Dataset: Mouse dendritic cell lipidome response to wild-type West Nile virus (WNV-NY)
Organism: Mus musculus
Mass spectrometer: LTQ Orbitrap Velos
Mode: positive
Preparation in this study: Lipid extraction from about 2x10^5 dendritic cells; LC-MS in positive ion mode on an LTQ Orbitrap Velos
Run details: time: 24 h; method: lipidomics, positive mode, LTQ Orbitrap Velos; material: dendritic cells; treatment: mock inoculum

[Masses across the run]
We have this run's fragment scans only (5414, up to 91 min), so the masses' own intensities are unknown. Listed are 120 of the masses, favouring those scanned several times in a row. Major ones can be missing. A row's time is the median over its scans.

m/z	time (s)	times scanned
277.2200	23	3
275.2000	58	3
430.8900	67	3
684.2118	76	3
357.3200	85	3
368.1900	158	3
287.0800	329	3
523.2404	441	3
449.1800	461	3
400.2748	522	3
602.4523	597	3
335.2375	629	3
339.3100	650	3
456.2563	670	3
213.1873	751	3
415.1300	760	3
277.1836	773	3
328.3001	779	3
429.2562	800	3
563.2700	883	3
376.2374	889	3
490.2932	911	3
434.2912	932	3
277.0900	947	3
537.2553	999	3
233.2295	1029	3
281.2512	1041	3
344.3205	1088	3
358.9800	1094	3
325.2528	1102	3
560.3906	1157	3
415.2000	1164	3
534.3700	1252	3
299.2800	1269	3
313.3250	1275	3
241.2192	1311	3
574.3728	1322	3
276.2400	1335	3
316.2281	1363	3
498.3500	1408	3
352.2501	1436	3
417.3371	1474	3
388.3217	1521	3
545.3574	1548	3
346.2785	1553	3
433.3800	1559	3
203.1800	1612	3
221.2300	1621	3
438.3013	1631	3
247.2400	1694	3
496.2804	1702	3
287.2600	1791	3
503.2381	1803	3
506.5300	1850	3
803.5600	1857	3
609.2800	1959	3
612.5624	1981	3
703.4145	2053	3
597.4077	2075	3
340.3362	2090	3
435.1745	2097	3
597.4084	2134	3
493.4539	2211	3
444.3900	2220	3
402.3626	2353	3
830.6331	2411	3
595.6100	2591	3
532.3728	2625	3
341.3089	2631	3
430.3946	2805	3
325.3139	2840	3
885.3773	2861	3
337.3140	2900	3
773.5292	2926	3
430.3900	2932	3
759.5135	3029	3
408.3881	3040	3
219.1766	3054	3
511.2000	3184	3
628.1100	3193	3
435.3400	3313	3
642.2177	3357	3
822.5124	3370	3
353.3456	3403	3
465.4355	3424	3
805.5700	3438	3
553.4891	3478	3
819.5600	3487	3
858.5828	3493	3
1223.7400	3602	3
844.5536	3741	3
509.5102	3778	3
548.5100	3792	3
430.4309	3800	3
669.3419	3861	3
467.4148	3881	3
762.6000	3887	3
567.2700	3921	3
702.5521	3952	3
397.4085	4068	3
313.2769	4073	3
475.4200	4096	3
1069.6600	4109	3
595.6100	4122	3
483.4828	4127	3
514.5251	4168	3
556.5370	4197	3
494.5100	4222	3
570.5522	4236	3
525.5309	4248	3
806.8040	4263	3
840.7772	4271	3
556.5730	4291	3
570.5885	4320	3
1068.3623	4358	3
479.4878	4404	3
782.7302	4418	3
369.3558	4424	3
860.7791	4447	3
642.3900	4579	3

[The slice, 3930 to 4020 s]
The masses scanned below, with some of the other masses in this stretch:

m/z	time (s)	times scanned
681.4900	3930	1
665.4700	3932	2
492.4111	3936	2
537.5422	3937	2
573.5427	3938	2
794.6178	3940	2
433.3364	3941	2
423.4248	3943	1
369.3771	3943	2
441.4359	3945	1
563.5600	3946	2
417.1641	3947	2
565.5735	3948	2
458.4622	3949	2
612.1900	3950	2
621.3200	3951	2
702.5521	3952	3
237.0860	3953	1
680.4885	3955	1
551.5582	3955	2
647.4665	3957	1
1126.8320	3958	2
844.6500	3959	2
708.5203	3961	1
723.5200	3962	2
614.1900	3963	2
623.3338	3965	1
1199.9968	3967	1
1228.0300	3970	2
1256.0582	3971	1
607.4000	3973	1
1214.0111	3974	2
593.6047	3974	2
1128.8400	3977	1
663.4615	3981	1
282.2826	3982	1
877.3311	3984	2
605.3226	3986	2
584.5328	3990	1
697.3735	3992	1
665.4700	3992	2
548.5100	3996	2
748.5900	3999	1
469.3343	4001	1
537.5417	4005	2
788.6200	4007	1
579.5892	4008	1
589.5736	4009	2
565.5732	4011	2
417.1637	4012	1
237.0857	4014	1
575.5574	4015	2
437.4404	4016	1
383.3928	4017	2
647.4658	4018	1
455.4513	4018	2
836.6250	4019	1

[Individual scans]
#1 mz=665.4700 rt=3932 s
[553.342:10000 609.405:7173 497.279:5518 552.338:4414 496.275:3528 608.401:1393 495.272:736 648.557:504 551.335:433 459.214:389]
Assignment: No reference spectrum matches. Candidate ion formulas, none certain: C38H65O9+ 0.25.

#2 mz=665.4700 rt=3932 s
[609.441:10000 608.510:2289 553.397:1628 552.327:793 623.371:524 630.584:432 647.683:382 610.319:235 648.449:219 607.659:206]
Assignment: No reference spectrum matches. Candidate ion formulas, none certain: C38H65O9+ 0.17.

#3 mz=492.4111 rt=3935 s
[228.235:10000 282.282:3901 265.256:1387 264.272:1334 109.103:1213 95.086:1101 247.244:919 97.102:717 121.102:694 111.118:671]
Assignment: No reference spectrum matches. Candidate ion formulas, none certain: C30H54NO4+ 0.39. Small ions: 121.102 C9H13+, 111.118 C8H15+, 109.103 C8H13+, 97.102 C7H13+, 95.086 C7H11+.

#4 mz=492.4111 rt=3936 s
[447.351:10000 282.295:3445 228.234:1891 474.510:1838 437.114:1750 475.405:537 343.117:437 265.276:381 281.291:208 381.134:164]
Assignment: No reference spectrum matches. Candidate ion formulas, none certain: C30H54NO4+ 0.13.

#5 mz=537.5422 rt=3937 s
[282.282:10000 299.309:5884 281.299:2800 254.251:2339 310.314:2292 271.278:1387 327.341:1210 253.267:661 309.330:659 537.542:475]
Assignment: Ion C34H69N2O2+, likely [M+H]+ of C34H68N2O2; structure open. Confidence 0.99.
Peak formulas, by exact mass:
  253.267 C16H33N2+
  254.251 C16H32NO+
  271.278 C16H35N2O+
  281.299 C18H37N2+
  282.282 C18H36NO+
  299.309 C18H39N2O+
  309.330 C20H41N2+
  310.314 C20H40NO+
  327.341 C20H43N2O+
  537.542 precursor

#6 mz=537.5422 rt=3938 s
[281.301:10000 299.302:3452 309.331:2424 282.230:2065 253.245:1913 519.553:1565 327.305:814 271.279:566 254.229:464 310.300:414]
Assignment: Ion formula C34H69N2O2+; adduct and structure open. This scan alone may not settle the call. Some main peaks are unassigned, so the spectrum may be mixed.

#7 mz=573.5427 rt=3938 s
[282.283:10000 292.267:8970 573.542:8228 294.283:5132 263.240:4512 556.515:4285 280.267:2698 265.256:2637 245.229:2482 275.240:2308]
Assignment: Ion C37H69N2O2+, likely [M+H]+ of C37H68N2O2; structure open. Confidence 0.93.
Possible structures for C37H68N2O2 [M+H]+ (probability):
  CCCCCC=CCC=CCCCCCCCC(=O)NCNC(=O)CCCCCCCC=CCCCCCCCC (in silico): 0.21
  none of these: 0.79
Peak formulas, by exact mass:
  245.229 C18H29+
  263.240 C18H31O+
  265.256 C18H33O+
  275.240 C19H31O+
  280.267 C18H34NO+
  282.283 C18H36NO+
  292.267 C19H34NO+
  294.283 C19H36NO+
  556.515 C37H66NO2+
  573.542 precursor

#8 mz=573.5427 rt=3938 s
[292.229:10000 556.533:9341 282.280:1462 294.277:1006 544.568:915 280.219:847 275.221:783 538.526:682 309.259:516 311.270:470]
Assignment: Ion formula C37H69N2O2+; adduct and structure open. This scan alone may not settle the call.

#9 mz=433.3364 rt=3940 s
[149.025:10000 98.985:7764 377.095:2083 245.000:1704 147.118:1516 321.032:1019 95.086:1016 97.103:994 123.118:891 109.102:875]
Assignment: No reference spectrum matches. No confident formula. Small ions: 147.118 C11H15+, 123.118 C9H15+, 109.102 C8H13+, 97.103 C7H13+, 95.086 C7H11+.

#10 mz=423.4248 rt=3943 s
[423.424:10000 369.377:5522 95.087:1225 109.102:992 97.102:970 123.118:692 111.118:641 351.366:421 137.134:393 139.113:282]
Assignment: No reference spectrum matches. Candidate ion formulas, none certain: C28H55O2+ 0.56. Under C28H55O2+: peaks explained: 369.377 C24H49O2+, 351.366 C24H47O+, 139.113 C9H15O+, 137.134 C10H17+, 123.118 C9H15+, 111.118 C8H15+, 109.102 C8H13+, 97.102 C7H13+, 95.087 C7H11+.

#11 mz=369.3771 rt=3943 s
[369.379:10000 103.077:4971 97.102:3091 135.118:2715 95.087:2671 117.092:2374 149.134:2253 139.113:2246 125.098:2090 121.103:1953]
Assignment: Best ion formula, uncertain: C24H49O2+. Confidence 0.89. Likely class: Fatty Acyls.
Peak formulas, by exact mass:
  95.087 C7H11+
  97.102 C7H13+
  103.077 C5H11O2+
  117.092 C6H13O2+
  121.103 C9H13+
  125.098 C8H13O+
  135.118 C10H15+
  139.113 C9H15O+
  149.134 C11H17+
  369.379 precursor

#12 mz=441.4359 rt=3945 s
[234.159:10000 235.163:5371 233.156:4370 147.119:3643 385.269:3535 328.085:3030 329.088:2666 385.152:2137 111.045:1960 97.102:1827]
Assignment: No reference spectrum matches. No confident formula. Small ions: 147.119 C11H15+, 111.045 C6H7O2+, 97.102 C7H13+.

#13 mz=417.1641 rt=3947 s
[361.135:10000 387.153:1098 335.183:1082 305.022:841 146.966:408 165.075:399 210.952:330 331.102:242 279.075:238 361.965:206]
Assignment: [M+H]+ of C19H30O6P2; best candidate, uncertain: CC(C)(C)c1ccc(OP2OCC3(COP(O)OC3)CO2)c(C(C)(C)C)c1. This scan alone may not settle the call. Confidence 0.52.
Possible structures for C19H30O6P2 [M+H]+ (probability):
  CC(C)(C)c1ccc(OP2OCC3(COP(O)OC3)CO2)c(C(C)(C)C)c1: 0.52
  none of these: 0.48
Peak formulas, by exact mass:
  361.135 C16H27O5P2+
  387.153 C18H29O5P2+

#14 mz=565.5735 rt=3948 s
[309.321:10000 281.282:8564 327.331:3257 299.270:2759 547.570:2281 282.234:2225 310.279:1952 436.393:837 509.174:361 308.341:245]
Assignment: Ion formula C36H73N2O2+; adduct and structure open. This scan alone may not settle the call.

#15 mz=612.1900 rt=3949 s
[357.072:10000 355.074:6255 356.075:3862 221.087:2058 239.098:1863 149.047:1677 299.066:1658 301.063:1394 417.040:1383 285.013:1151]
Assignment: Reads as siloxane background ion. This scan alone may not settle the call. Confidence 0.93.

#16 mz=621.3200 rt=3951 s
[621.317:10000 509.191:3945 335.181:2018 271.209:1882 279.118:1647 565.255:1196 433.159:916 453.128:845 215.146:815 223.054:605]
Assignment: Ion C33H51O7P2+, likely [M+H]+ of C33H50O7P2; structure open. Confidence 0.96. Likely class: Benzene and substituted derivatives.
Peak formulas, by exact mass:
  215.146 C15H19O+
  223.054 C11H12O3P+
  271.209 C19H27O+
  279.118 C15H20O3P+
  335.181 C19H28O3P+
  433.159 C19H31O7P2+
  453.128 C21H27O7P2+
  509.191 C25H35O7P2+
  565.255 C29H43O7P2+
  621.317 precursor

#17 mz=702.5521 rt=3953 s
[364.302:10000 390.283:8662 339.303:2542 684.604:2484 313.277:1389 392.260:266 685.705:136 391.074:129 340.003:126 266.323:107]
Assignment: Ion formula C39H77NO7P+; adduct and structure open. Confidence 0.97. Likely class: Glycerophospholipids. This scan alone may not settle the call.
Peak formulas, by exact mass:
  313.277 C19H37O3+
  390.283 C20H41NO4P+

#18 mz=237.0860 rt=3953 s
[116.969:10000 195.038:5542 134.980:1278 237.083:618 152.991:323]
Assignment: Likely calcium adduct ion: CaC8H21O3S+. Confidence 0.93.

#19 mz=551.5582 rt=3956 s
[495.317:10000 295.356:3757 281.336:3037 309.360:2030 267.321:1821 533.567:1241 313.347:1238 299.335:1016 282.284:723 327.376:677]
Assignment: Ion formula C35H71N2O2+; adduct and structure open. This scan alone may not settle the call. Some main peaks are unassigned, so the spectrum may be mixed.

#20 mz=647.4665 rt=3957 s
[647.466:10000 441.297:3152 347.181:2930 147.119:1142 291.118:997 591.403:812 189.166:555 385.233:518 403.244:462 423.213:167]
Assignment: Tentatively Irgafos 168, CC(C)(C)c1ccc(OP(Oc2ccc(C(C)(C)C)cc2C(C)(C)C)Oc2ccc(C(C)(C)C)cc2C(C)(C)C)c(C(C)(C)C)c1 or a related isomer (C42H63O3P, [M+H]+). Confidence 0.61. Likely class: Benzene and substituted derivatives.
Possible structures for C42H63O3P [M+H]+ (probability):
  Irgafos 168, CC(C)(C)c1ccc(OP(Oc2ccc(C(C)(C)C)cc2C(C)(C)C)Oc2ccc(C(C)(C)C)cc2C(C)(C)C)c(C(C)(C)C)c1: 0.31
  tris(3,5-ditert-butylphenyl) phosphite, CC(C)(C)c1cc(OP(Oc2cc(C(C)(C)C)cc(C(C)(C)C)c2)Oc2cc(C(C)(C)C)cc(C(C)(C)C)c2)cc(C(C)(C)C)c1: 0.04
  none of these: 0.65
Peak formulas, by exact mass:
  147.119 C11H15+
  189.166 C14H21+
  291.118 C16H20O3P+
  347.181 C20H28O3P+
  403.244 C24H36O3P+
  423.213 C26H32O3P+
  591.403 C38H56O3P+
  647.466 precursor

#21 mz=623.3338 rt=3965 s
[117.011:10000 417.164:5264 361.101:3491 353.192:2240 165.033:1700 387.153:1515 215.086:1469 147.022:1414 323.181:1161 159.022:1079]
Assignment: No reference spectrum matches. Candidate ion formulas, none certain: C33H53O7P2+ 0.11.

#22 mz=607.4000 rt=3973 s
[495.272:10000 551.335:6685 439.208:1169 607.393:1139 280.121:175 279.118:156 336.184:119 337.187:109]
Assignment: Ion C38H56O4P+, likely [M+H]+ of C38H55O4P; structure open. Confidence 0.85.
Possible structures for C38H55O4P [M+H]+ (probability):
  CC(C)(C)c1ccc(OP(=O)(Oc2ccc(C(C)(C)C)cc2C(C)(C)C)Oc2ccc(C(C)(C)C)cc2C(C)(C)C)cc1 (in silico): 0.16
  (2-tert-butylphenyl) bis(2,4-ditert-butylphenyl) phosphate, CC(C)(C)c1ccc(OP(=O)(Oc2ccccc2C(C)(C)C)Oc2ccc(C(C)(C)C)cc2C(C)(C)C)c(C(C)(C)C)c1: 0.04
  none of these: 0.80
Peak formulas, by exact mass:
  439.208 C26H32O4P+
  495.272 C30H40O4P+
  551.335 C34H48O4P+
  607.393 precursor

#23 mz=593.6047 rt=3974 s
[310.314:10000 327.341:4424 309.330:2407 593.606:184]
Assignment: Likely CCCCCCCCCCCCCCCCCC(=O)NCCNC(=O)CCCCCCCCCCCCCCCCC or a close isomer (C38H76N2O2, [M+H]+). Confidence 0.75. Likely class: Fatty Acyls.
Peak formulas, by exact mass:
  309.330 C20H41N2+
  310.314 C20H40NO+
  327.341 C20H43N2O+
  593.606 precursor

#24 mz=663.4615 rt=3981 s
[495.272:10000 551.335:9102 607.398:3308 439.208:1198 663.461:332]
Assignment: Likely Tris(2,4-di-tert-butylphenyl)phosphate, CC(C)(C)c1ccc(OP(=O)(Oc2ccc(C(C)(C)C)cc2C(C)(C)C)Oc2ccc(C(C)(C)C)cc2C(C)(C)C)c(C(C)(C)C)c1 (C42H63O4P, [M+H]+). Confidence 0.80.
Possible structures for C42H63O4P [M+H]+ (probability):
  Tris(2,4-di-tert-butylphenyl)phosphate, CC(C)(C)c1ccc(OP(=O)(Oc2ccc(C(C)(C)C)cc2C(C)(C)C)Oc2ccc(C(C)(C)C)cc2C(C)(C)C)c(C(C)(C)C)c1: 0.80
  tris(3,5-ditert-butylphenyl) phosphate, CC(C)(C)c1cc(OP(=O)(Oc2cc(C(C)(C)C)cc(C(C)(C)C)c2)Oc2cc(C(C)(C)C)cc(C(C)(C)C)c2)cc(C(C)(C)C)c1: 0.04
  none of these: 0.16
Peak formulas, by exact mass:
  439.208 C26H32O4P+
  495.272 C30H40O4P+
  551.335 C34H48O4P+
  607.398 C38H56O4P+
  663.461 precursor

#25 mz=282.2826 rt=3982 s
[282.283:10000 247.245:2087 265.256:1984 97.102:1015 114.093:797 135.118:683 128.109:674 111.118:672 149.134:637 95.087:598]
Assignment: Tentatively the lipid FA 18:1 amide (C18H35NO, [M+H]+). Confidence 0.53.
Peak formulas, by exact mass:
  95.087 C7H11+
  97.102 C7H13+
  111.118 C8H15+
  114.093 C6H12NO+
  128.109 C7H14NO+
  135.118 C10H15+
  149.134 C11H17+
  247.245 C18H31+
  265.256 C18H33O+
  282.283 precursor

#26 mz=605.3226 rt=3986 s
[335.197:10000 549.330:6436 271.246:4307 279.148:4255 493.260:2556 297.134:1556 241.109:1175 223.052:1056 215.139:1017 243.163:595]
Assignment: Likely Bis (2,4-di-tert-butylphenyl) pentaerythritol diphosphite, CC(C)(C)c1ccc(OP2OCC3(CO2)COP(Oc2ccc(C(C)(C)C)cc2C(C)(C)C)OC3)c(C(C)(C)C)c1 (C33H50O6P2, [M+H]+). This scan alone may not settle the call. Confidence 0.73.
Possible structures for C33H50O6P2 [M+H]+ (probability):
  Bis (2,4-di-tert-butylphenyl) pentaerythritol diphosphite, CC(C)(C)c1ccc(OP2OCC3(CO2)COP(Oc2ccc(C(C)(C)C)cc2C(C)(C)C)OC3)c(C(C)(C)C)c1: 0.73
  none of these: 0.27
Peak formulas, by exact mass:
  223.052 C4H17O6P2+
  271.246 C20H31+
  549.330 C31H51O4P2+

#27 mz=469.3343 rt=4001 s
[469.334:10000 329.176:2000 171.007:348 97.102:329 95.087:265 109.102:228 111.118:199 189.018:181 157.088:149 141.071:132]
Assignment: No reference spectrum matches. Candidate ion formulas, none certain: C23H50O7P+ 0.14. Small ions: 157.088 C8H13O3+, 111.118 C8H15+, 109.102 C8H13+, 97.102 C7H13+, 95.087 C7H11+.

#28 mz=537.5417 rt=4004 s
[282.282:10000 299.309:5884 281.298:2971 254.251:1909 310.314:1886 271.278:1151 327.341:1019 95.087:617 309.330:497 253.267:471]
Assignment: Ion C34H69N2O2+, likely [M+H]+ of C34H68N2O2; structure open. Confidence 0.99. Likely class: Fatty Acyls.
Peak formulas, by exact mass:
  95.087 C7H11+
  253.267 C16H33N2+
  254.251 C16H32NO+
  271.278 C16H35N2O+
  281.298 C18H37N2+
  282.282 C18H36NO+
  299.309 C18H39N2O+
  309.330 C20H41N2+
  310.314 C20H40NO+
  327.341 C20H43N2O+

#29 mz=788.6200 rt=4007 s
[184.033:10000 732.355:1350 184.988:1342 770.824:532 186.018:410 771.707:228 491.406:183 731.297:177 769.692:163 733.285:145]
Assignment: Best ion formula, uncertain: C44H87NO8P+. This scan alone may not settle the call. Confidence 0.57.
Peak formulas, by exact mass:
  186.018 C3H9NO6P+

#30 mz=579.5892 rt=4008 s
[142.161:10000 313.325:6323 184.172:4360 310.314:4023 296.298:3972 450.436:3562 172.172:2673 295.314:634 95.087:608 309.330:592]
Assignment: Ion C37H75N2O2+, likely [M+H]+ of C37H74N2O2; structure open. Confidence 0.95. Likely class: Fatty Acyls.
Peak formulas, by exact mass:
  95.087 C7H11+
  142.161 C9H20N+
  172.172 C10H22NO+
  184.172 C11H22NO+
  295.314 C19H39N2+
  296.298 C19H38NO+
  309.330 C20H41N2+
  310.314 C20H40NO+
  313.325 C19H41N2O+
  450.436 C29H56NO2+

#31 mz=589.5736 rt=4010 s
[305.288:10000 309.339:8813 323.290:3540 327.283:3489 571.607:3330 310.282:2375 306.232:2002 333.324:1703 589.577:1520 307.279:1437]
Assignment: Ion formula C38H73N2O2+; adduct and structure open. This scan alone may not settle the call.

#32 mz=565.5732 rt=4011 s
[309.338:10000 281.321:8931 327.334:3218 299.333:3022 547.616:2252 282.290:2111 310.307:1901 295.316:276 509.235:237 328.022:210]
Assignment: Ion formula C36H73N2O2+; adduct and structure open. This scan alone may not settle the call.

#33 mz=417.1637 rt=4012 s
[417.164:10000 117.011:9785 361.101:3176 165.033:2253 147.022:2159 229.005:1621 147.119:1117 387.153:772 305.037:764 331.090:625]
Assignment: Tentatively CC(C)(C)c1ccc(OP2OCC3(COP(O)OC3)CO2)c(C(C)(C)C)c1 or a related isomer (C19H30O6P2, [M+H]+). Confidence 0.52.
Possible structures for C19H30O6P2 [M+H]+ (probability):
  CC(C)(C)c1ccc(OP2OCC3(COP(O)OC3)CO2)c(C(C)(C)C)c1: 0.35
  CC(C)(C)c1cccc(C(C)(C)C)c1OP1OCC2(COP(O)OC2)CO1 (in silico): 0.03
  none of these: 0.62
Peak formulas, by exact mass:
  147.022 C5H8O3P+
  147.119 C11H15+
  229.005 C5H11O6P2+
  305.037 C11H15O6P2+
  331.090 C14H21O5P2+
  361.101 C15H23O6P2+
  387.153 C18H29O5P2+
  417.164 precursor

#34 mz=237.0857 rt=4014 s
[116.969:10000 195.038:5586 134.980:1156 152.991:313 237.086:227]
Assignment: Likely calcium adduct ion: CaC8H21O3S+. Confidence 0.93.

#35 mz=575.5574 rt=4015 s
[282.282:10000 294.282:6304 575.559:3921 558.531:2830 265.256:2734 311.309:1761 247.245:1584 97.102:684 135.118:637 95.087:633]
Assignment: Ion C37H71N2O2+, likely [M+H]+ of C37H70N2O2; structure open. Confidence 0.97.
Possible structures for C37H70N2O2 [M+H]+ (probability):
  N-[[[(E)-octadec-9-enoyl]amino]methyl]octadec-9-enamide, CCCCCCCCC=CCCCCCCCC(=O)NCNC(=O)CCCCCCCC=CCCCCCCCC: 0.43
  none of these: 0.57
Peak formulas, by exact mass:
  95.087 C7H11+
  97.102 C7H13+
  135.118 C10H15+
  247.245 C18H31+
  265.256 C18H33O+
  282.282 C18H36NO+
  294.282 C19H36NO+
  311.309 C19H39N2O+
  558.531 C37H68NO2+
  575.559 precursor

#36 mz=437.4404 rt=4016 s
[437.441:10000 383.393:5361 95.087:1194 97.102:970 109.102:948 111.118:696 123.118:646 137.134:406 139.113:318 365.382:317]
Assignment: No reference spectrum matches. Candidate ion formulas, none certain: C29H57O2+ 0.72. Under C29H57O2+: fragment formulas: 383.393 C25H51O2+, 365.382 C25H49O+, 139.113 C9H15O+, 137.134 C10H17+, 123.118 C9H15+, 111.118 C8H15+, 109.102 C8H13+, 97.102 C7H13+, 95.087 C7H11+.

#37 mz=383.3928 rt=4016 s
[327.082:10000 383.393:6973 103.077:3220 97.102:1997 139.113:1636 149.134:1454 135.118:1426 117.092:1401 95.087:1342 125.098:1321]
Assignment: Ion C25H51O2+, likely [M+H]+ of C25H50O2; structure open. Confidence 0.87. Likely class: Fatty Acyls.
Possible structures for C25H50O2 [M+H]+ (probability):
  Methyl tetracosanoate, CCCCCCCCCCCCCCCCCCCCCCCC(=O)OC: 0.38
  none of these: 0.62
Peak formulas, by exact mass:
  95.087 C7H11+
  97.102 C7H13+
  103.077 C5H11O2+
  117.092 C6H13O2+
  125.098 C8H13O+
  135.118 C10H15+
  139.113 C9H15O+
  149.134 C11H17+
  383.393 precursor

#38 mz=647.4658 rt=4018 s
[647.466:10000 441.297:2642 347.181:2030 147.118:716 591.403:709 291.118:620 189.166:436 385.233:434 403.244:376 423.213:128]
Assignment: Tentatively Irgafos 168, CC(C)(C)c1ccc(OP(Oc2ccc(C(C)(C)C)cc2C(C)(C)C)Oc2ccc(C(C)(C)C)cc2C(C)(C)C)c(C(C)(C)C)c1 or a related isomer (C42H63O3P, [M+H]+). Confidence 0.61. Likely class: Benzene and substituted derivatives.
Possible structures for C42H63O3P [M+H]+ (probability):
  Irgafos 168, CC(C)(C)c1ccc(OP(Oc2ccc(C(C)(C)C)cc2C(C)(C)C)Oc2ccc(C(C)(C)C)cc2C(C)(C)C)c(C(C)(C)C)c1: 0.31
  tris(3,5-ditert-butylphenyl) phosphite, CC(C)(C)c1cc(OP(Oc2cc(C(C)(C)C)cc(C(C)(C)C)c2)Oc2cc(C(C)(C)C)cc(C(C)(C)C)c2)cc(C(C)(C)C)c1: 0.04
  none of these: 0.65
Peak formulas, by exact mass:
  147.118 C11H15+
  189.166 C14H21+
  291.118 C16H20O3P+
  347.181 C20H28O3P+
  403.244 C24H36O3P+
  423.213 C26H32O3P+
  591.403 C38H56O3P+
  647.466 precursor

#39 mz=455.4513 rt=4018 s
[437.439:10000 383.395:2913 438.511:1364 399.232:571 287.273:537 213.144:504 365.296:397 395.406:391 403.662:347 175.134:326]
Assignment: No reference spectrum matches. Candidate ion formulas, none certain: C29H59O3+ 0.93. If right, neutral C29H58O3, [M+H]+. Under C29H59O3+: peaks explained: 437.439 C29H57O2+, 383.395 C25H51O2+.

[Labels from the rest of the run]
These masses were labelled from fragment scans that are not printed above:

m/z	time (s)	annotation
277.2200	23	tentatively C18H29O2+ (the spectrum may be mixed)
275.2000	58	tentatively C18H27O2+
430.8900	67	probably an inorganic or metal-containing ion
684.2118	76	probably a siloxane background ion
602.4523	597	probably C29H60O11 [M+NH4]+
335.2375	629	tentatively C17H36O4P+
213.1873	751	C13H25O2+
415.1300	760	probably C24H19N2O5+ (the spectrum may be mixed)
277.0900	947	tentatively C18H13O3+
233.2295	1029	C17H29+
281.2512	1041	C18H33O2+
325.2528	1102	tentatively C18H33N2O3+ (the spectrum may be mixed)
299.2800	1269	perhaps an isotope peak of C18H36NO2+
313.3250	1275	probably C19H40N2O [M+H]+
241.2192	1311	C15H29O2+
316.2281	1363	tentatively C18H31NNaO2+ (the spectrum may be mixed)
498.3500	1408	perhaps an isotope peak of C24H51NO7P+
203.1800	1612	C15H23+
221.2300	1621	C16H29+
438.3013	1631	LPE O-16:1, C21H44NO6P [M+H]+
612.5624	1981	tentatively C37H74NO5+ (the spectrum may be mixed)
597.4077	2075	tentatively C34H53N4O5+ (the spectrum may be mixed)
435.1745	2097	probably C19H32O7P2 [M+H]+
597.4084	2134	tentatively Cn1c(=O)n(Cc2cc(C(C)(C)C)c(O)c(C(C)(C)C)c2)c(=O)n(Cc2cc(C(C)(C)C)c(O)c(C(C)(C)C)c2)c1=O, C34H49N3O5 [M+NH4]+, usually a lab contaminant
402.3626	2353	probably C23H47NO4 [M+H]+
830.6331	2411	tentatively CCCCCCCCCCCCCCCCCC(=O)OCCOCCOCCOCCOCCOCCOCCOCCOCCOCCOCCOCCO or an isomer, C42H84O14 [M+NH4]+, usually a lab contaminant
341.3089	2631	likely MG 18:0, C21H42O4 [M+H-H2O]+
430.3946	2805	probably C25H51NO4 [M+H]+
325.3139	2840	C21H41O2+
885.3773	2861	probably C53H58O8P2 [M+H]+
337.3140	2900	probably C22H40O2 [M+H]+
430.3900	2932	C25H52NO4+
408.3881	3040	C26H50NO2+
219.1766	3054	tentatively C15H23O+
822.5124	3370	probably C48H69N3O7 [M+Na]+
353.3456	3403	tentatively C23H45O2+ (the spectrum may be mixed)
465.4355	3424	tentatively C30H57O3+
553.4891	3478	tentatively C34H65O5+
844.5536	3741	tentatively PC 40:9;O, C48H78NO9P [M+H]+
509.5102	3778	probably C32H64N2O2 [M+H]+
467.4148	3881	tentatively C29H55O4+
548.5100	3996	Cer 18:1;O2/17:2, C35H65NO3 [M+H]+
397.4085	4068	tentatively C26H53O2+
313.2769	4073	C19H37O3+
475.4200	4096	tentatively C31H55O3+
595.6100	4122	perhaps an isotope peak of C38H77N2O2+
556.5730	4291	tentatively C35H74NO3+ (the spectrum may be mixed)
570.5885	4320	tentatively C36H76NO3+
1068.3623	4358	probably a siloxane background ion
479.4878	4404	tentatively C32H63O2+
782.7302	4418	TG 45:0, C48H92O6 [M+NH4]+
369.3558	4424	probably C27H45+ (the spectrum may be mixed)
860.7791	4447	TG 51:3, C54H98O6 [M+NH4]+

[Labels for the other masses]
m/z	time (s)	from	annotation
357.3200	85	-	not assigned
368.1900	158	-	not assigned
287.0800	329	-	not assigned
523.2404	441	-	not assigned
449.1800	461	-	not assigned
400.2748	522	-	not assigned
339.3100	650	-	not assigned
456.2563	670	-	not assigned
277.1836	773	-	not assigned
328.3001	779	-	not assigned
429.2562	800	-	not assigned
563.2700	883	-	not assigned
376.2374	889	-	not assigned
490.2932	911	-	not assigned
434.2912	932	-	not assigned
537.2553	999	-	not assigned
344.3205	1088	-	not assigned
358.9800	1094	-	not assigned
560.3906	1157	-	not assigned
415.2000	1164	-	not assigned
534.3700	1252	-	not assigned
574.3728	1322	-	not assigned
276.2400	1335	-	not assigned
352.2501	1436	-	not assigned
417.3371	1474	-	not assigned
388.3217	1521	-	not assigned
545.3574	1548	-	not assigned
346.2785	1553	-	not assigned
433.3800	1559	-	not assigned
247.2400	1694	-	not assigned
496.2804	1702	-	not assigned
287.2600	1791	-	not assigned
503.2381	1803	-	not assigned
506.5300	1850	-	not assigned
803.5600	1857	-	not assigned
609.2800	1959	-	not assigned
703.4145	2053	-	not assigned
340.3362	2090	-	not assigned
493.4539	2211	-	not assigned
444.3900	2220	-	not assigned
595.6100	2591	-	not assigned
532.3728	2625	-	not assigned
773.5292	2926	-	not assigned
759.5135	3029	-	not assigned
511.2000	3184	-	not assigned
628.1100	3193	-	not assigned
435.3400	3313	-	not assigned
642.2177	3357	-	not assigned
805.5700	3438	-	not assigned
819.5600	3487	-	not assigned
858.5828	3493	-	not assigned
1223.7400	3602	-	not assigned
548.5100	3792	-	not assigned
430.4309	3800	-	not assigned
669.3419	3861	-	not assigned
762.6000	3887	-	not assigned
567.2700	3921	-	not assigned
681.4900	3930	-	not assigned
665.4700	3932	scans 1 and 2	not assigned
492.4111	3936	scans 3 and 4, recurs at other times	not assigned (perhaps background, or a peak's tail)
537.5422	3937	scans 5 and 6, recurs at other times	probably C34H68N2O2 [M+H]+ (perhaps background, or a peak's tail)
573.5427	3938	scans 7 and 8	probably C37H68N2O2 [M+H]+
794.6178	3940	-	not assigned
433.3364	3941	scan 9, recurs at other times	not assigned (perhaps background, or a peak's tail)
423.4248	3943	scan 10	not assigned
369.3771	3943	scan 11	tentatively C24H49O2+
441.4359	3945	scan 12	not assigned
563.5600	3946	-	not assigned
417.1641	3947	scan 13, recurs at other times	tentatively CC(C)(C)c1ccc(OP2OCC3(COP(O)OC3)CO2)c(C(C)(C)C)c1, C19H30O6P2 [M+H]+, usually a lab contaminant (perhaps background, or a peak's tail)
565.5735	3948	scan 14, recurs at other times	probably C36H73N2O2+ (perhaps background, or a peak's tail)
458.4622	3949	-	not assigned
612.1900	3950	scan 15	probably a siloxane background ion
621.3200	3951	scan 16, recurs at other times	probably C33H50O7P2 [M+H]+ (perhaps background, or a peak's tail)
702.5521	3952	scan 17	probably C39H77NO7P+
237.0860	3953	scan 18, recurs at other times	probably a calcium adduct ion (perhaps background, or a peak's tail)
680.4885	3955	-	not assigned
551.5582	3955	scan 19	probably C35H71N2O2+ (the spectrum may be mixed)
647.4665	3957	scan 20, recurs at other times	tentatively Irgafos 168 or an isomer, C42H63O3P [M+H]+, usually a lab contaminant (perhaps background, or a peak's tail)
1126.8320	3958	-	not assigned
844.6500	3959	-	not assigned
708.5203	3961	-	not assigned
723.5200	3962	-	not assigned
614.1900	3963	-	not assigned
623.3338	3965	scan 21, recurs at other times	not assigned (perhaps background, or a peak's tail)
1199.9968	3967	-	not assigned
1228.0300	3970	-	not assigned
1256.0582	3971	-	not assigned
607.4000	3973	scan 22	probably C38H55O4P [M+H]+
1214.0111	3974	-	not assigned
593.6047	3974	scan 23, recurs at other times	likely CCCCCCCCCCCCCCCCCC(=O)NCCNC(=O)CCCCCCCCCCCCCCCCC or an isomer, C38H76N2O2 [M+H]+, usually a lab contaminant (perhaps background, or a peak's tail)
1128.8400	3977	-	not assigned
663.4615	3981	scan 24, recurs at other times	likely Tris(2,4-di-tert-butylphenyl)phosphate, C42H63O4P [M+H]+, usually a lab contaminant (perhaps background, or a peak's tail)
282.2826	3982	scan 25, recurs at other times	tentatively FA 18:1 amide, C18H35NO [M+H]+, usually a lab contaminant (perhaps background, or a peak's tail)
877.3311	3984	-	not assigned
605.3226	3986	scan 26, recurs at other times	likely Bis (2,4-di-tert-butylphenyl) pentaerythritol diphosphite, C33H50O6P2 [M+H]+, usually a lab contaminant (perhaps background, or a peak's tail)
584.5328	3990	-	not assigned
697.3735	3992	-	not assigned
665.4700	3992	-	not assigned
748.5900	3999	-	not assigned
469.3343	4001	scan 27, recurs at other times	not assigned (perhaps background, or a peak's tail)
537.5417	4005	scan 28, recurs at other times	probably C34H68N2O2 [M+H]+ (perhaps background, or a peak's tail)
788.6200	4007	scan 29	tentatively C44H87NO8P+
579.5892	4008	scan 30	probably C37H74N2O2 [M+H]+
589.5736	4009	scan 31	probably C38H73N2O2+
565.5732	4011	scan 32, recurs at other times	probably C36H73N2O2+ (perhaps background, or a peak's tail)
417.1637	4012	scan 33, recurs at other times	tentatively CC(C)(C)c1ccc(OP2OCC3(COP(O)OC3)CO2)c(C(C)(C)C)c1 or an isomer, C19H30O6P2 [M+H]+, usually a lab contaminant (perhaps background, or a peak's tail)
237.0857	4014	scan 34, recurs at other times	probably a calcium adduct ion (perhaps background, or a peak's tail)
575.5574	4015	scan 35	probably C37H70N2O2 [M+H]+
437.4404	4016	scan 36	not assigned
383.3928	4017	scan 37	probably C25H50O2 [M+H]+
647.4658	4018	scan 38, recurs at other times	tentatively Irgafos 168 or an isomer, C42H63O3P [M+H]+, usually a lab contaminant (perhaps background, or a peak's tail)
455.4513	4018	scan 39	not assigned
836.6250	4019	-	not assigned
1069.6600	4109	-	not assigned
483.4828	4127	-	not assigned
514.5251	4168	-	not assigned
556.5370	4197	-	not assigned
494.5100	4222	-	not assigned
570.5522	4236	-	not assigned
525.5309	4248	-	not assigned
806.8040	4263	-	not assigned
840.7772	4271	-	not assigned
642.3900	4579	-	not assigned